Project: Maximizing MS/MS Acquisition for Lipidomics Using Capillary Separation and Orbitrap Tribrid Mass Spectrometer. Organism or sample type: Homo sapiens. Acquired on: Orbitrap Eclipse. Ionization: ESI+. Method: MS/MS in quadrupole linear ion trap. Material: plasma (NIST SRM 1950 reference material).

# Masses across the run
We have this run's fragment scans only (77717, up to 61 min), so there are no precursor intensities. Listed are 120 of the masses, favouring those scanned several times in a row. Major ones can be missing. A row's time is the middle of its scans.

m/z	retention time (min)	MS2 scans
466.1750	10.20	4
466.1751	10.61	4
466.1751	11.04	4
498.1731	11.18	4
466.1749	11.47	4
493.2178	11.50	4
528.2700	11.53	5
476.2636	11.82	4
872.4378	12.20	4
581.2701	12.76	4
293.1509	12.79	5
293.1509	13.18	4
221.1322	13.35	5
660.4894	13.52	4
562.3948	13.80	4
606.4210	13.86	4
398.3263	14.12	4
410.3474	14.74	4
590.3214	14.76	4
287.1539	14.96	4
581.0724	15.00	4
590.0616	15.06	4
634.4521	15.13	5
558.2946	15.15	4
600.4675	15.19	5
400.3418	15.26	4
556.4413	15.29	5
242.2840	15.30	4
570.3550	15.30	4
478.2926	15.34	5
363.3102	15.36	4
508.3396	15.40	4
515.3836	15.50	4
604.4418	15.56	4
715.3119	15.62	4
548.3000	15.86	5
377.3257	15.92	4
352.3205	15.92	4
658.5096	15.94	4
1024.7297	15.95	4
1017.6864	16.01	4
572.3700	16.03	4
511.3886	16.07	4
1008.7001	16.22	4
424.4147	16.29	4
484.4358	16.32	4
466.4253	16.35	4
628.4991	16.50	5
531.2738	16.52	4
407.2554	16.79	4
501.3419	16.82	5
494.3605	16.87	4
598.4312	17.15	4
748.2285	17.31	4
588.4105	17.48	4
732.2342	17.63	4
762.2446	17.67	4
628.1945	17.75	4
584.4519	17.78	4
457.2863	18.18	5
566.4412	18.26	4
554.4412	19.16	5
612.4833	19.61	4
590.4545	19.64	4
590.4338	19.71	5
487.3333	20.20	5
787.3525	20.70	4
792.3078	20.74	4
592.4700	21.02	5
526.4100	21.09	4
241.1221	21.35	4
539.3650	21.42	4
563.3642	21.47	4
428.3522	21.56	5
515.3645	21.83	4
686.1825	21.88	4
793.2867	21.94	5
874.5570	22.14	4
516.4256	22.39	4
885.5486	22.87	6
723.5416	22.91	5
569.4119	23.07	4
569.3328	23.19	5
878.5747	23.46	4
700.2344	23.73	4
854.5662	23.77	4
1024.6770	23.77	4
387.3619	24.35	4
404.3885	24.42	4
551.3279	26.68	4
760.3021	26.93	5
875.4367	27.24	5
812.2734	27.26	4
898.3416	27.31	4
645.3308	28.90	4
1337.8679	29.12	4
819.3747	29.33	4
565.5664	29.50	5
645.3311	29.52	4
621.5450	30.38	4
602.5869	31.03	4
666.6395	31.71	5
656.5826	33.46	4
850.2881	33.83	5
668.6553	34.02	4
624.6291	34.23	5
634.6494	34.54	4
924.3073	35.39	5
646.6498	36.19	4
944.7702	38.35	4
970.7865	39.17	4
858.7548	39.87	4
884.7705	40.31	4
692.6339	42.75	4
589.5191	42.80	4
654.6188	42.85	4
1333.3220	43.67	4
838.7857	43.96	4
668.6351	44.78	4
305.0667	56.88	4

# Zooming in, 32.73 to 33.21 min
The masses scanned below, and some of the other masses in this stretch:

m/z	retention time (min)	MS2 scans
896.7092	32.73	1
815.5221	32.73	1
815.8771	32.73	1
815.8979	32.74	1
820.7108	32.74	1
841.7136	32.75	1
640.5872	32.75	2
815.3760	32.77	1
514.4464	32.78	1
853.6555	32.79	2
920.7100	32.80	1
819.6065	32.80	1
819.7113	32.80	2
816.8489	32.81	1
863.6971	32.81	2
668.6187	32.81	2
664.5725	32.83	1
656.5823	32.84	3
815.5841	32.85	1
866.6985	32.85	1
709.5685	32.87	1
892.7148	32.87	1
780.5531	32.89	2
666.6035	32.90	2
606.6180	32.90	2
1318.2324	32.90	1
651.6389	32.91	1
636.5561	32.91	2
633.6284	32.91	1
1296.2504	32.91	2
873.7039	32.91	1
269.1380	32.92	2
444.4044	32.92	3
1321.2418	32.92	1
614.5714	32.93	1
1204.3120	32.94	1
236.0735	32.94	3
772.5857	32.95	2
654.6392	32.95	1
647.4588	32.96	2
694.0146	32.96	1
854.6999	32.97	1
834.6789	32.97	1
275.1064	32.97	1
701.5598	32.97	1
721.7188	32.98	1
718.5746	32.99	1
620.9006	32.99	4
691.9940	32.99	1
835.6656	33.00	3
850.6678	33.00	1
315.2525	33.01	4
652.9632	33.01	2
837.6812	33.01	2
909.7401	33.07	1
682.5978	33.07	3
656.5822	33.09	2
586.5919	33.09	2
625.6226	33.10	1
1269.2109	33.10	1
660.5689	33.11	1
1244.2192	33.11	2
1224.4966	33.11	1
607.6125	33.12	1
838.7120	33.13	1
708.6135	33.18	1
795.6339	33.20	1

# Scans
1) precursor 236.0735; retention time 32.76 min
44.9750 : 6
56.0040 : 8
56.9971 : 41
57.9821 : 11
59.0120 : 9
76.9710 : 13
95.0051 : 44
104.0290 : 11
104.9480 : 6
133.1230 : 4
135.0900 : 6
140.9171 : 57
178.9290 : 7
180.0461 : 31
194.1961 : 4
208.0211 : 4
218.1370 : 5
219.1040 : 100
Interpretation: Formula: undetermined. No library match.

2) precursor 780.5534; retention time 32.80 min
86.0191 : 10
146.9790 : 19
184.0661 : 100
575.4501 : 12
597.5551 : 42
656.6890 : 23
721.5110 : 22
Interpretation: Composition C44H79NO8P+; not identified further. This scan alone may not settle the call.

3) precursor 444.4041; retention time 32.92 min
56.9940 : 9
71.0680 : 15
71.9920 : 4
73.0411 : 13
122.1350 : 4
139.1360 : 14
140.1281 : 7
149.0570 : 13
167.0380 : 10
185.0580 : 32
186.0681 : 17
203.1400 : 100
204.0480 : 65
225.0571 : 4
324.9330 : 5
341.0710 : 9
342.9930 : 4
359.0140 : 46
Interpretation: Ion formula probably C26H54NO4+. This scan alone may not settle the call. Some main peaks are unassigned, so the spectrum may be mixed.

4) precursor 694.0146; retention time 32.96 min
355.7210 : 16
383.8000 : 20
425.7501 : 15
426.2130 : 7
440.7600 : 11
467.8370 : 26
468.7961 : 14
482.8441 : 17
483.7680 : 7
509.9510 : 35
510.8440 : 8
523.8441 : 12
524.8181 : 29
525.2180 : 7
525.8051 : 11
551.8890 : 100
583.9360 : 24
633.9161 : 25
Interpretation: Likely inorganic or metal-containing ion. (p = 0.65)

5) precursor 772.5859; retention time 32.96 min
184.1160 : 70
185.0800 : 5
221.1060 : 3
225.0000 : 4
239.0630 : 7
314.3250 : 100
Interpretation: Ion formula probably C43H83NO8P+. Some main peaks are unassigned, so the spectrum may be mixed.

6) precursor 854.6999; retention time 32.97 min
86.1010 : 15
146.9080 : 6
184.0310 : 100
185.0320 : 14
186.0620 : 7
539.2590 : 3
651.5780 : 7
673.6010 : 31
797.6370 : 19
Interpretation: A weak lead: PC 42:1, C50H98NO8P, [M+H-H2O]+. (p = 0.57).
Peaks: m/z 797.6370 C47H90O7P+ (loss of C3H7N)

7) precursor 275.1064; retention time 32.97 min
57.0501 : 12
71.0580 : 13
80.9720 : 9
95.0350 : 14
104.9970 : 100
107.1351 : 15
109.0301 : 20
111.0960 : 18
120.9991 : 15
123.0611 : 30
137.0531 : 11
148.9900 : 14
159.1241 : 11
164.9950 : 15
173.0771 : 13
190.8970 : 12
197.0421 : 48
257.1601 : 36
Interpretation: Formula: undetermined. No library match.

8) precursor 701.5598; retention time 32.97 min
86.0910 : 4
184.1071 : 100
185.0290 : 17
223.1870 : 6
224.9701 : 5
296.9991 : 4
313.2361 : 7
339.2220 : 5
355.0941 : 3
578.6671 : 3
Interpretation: Ion formula probably C39H78N2O6P+. This scan alone may not settle the call. Some main peaks are unassigned, so the spectrum may be mixed.

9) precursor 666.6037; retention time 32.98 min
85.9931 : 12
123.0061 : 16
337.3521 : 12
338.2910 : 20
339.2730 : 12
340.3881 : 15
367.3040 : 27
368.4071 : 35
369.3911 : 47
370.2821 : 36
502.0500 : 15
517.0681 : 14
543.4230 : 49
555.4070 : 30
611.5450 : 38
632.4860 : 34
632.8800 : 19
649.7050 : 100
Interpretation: Ion formula probably C41H80NO5+. Some main peaks are unassigned, so the spectrum may be mixed.

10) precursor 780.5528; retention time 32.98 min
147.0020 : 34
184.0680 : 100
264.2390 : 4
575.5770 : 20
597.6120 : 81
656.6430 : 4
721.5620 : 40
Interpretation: Composition C44H79NO8P+; not identified further. Some main peaks are unassigned, so the spectrum may be mixed.

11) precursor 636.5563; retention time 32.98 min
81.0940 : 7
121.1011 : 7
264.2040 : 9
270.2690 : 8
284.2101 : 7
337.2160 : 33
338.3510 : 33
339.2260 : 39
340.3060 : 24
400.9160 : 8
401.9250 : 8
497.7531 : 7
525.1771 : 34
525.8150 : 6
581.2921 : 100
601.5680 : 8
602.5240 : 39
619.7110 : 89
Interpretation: Ion formula probably C39H74NO5+. Some main peaks are unassigned, so the spectrum may be mixed.

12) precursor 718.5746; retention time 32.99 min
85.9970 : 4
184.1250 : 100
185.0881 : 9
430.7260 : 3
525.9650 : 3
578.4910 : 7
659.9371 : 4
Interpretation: Ion formula probably C40H81NO7P+. (p = 0.59). Likely class: Glycerophospholipids.
Peaks: m/z 578.4910 C32H69NO5P+

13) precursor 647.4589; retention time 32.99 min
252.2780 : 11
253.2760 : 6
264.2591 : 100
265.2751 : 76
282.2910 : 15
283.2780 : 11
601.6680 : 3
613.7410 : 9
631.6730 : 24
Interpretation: Ion formula probably C42H64O3P+. This scan alone may not settle the call. Some main peaks are unassigned, so the spectrum may be mixed.

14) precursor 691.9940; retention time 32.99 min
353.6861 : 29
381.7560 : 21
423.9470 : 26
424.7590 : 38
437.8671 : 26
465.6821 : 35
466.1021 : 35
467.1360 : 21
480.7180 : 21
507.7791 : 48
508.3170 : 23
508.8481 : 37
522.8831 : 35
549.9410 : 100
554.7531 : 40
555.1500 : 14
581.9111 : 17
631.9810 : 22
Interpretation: Likely inorganic or metal-containing ion. (p = 0.65)

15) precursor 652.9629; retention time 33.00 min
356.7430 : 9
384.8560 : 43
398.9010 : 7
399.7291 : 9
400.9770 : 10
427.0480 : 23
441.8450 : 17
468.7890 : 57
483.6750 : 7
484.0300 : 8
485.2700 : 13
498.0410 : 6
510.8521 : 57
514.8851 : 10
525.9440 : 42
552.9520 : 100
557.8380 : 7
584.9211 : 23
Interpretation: Likely inorganic or metal-containing ion. (p = 0.65)

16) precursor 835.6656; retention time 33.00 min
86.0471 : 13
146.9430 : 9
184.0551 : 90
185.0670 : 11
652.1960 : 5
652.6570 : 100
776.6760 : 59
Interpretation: Composition C47H93N2NaO6P+; not identified further. This scan alone may not settle the call.

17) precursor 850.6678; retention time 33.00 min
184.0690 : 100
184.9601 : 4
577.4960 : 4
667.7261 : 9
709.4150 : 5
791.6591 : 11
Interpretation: Ion formula probably C50H93NO7P+.

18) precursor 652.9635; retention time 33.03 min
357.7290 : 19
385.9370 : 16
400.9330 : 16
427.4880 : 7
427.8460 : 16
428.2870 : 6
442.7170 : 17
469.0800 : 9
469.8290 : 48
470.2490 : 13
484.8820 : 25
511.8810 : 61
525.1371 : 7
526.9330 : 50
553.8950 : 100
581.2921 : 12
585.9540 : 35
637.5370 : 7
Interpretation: Likely inorganic or metal-containing ion. (p = 0.65)

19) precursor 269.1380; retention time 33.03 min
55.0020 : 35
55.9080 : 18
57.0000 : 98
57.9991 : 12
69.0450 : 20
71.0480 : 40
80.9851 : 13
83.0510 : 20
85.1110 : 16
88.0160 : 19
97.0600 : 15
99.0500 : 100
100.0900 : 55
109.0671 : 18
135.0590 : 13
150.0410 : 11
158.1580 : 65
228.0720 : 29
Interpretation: Formula: undetermined. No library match.

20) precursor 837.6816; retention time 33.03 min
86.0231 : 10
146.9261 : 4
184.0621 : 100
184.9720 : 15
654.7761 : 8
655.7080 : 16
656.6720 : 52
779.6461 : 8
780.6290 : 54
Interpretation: Probably SM 42:1;O2, C47H95N2O6P, as [M+Na]+. This scan alone may not settle the call. (p = 0.75).
Peaks: m/z 86.0231 C3H4NO2+

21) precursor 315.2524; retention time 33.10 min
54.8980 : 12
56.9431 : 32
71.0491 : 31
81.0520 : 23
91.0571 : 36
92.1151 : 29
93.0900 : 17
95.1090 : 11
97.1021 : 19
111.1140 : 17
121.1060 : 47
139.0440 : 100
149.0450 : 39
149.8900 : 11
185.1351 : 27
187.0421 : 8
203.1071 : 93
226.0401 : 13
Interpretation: Ion formula probably C18H35O4+. This scan alone may not settle the call. Some main peaks are unassigned, so the spectrum may be mixed.

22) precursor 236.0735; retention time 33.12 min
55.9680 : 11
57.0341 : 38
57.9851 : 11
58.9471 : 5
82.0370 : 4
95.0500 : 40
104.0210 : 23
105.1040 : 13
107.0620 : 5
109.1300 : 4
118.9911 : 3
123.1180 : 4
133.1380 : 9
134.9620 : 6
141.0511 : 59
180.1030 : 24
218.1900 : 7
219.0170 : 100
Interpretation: Composition C12H14NO2S+; not identified further. This scan alone may not settle the call.

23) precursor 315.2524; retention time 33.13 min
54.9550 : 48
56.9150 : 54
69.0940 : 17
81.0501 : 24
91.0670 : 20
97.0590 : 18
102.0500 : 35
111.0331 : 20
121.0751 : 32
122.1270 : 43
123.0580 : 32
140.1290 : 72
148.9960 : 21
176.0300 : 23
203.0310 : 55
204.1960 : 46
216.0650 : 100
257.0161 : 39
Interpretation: Ion formula probably C18H35O4+. This scan alone may not settle the call. Some main peaks are unassigned, so the spectrum may be mixed.

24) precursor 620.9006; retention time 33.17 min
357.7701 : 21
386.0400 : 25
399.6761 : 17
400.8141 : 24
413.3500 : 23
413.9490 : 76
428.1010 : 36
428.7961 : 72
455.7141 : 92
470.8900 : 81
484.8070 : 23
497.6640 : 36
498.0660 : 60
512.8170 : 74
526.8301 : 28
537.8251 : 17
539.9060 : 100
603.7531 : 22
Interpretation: Likely inorganic or metal-containing ion. (p = 0.65)

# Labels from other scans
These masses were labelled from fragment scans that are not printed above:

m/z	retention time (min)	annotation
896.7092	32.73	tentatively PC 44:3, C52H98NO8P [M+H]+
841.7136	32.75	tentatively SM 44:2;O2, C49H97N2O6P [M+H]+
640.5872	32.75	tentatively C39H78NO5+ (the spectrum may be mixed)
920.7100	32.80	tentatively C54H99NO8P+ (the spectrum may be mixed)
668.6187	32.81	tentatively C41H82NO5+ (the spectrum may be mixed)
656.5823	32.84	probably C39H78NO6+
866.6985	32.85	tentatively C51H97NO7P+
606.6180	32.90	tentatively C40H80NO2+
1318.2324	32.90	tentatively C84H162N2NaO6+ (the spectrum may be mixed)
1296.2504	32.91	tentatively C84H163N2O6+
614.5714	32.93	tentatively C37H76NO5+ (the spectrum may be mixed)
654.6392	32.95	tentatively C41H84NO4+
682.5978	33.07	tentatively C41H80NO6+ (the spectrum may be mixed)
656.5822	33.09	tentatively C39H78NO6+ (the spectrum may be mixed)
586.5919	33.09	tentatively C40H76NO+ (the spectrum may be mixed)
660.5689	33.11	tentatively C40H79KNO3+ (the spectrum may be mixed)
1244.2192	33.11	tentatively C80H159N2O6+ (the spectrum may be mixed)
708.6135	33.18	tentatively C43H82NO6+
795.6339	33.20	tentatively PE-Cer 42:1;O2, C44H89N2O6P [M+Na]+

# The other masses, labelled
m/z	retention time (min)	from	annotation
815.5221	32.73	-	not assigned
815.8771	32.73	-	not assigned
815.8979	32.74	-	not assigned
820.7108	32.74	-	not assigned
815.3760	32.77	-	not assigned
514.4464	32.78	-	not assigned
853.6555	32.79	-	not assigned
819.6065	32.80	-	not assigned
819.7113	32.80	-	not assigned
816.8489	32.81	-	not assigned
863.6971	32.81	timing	probably [M+Na]+ of the molecule that gives 841.7136 (tentatively SM 44:2;O2)
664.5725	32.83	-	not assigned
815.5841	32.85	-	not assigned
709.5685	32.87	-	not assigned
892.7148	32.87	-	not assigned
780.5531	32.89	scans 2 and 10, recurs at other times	probably C44H79NO8P+ (perhaps background, or a peak's tail)
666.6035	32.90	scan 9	tentatively C41H80NO5+ (the spectrum may be mixed)
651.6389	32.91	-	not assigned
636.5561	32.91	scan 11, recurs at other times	tentatively C39H74NO5+ (the spectrum may be mixed) (perhaps background, or a peak's tail)
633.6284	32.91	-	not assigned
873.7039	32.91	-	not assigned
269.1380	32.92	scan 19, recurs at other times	not assigned (perhaps background, or a peak's tail)
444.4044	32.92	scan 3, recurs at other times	tentatively C26H54NO4+ (the spectrum may be mixed) (perhaps background, or a peak's tail)
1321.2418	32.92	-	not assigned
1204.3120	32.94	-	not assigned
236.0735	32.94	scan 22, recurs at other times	probably C12H14NO2S+ (perhaps background, or a peak's tail)
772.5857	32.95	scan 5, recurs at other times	tentatively C43H83NO8P+ (the spectrum may be mixed) (perhaps background, or a peak's tail)
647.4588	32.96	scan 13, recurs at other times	tentatively C42H64O3P+ (the spectrum may be mixed) (perhaps background, or a peak's tail)
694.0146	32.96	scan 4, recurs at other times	probably an inorganic or metal-containing ion (perhaps background, or a peak's tail)
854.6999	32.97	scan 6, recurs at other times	tentatively PC 42:1, C50H98NO8P [M+H-H2O]+ (perhaps background, or a peak's tail)
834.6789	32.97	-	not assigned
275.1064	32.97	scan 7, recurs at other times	not assigned (perhaps background, or a peak's tail)
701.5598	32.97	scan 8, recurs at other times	tentatively C39H78N2O6P+ (the spectrum may be mixed) (perhaps background, or a peak's tail)
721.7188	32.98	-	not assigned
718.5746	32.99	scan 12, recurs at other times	tentatively C40H81NO7P+ (perhaps background, or a peak's tail)
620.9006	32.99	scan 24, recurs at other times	probably an inorganic or metal-containing ion (perhaps background, or a peak's tail)
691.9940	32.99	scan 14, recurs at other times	probably an inorganic or metal-containing ion (perhaps background, or a peak's tail)
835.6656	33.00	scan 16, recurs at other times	probably C47H93N2NaO6P+ (perhaps background, or a peak's tail)
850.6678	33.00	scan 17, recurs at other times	tentatively C50H93NO7P+ (perhaps background, or a peak's tail)
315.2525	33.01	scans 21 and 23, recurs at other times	tentatively C18H35O4+ (the spectrum may be mixed) (perhaps background, or a peak's tail)
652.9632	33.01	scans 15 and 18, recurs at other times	probably an inorganic or metal-containing ion (perhaps background, or a peak's tail)
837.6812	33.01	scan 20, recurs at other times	likely SM 42:1;O2, C47H95N2O6P [M+Na]+ (perhaps background, or a peak's tail)
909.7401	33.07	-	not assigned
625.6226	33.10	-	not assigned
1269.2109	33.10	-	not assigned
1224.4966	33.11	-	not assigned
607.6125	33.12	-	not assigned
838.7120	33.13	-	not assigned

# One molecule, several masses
- At 32.75 min, 2 masses probably come from one molecule, tentatively SM 44:2;O2 (C49H97N2O6P): 841.7136 [M+H]+ and 863.6971 [M+Na]+.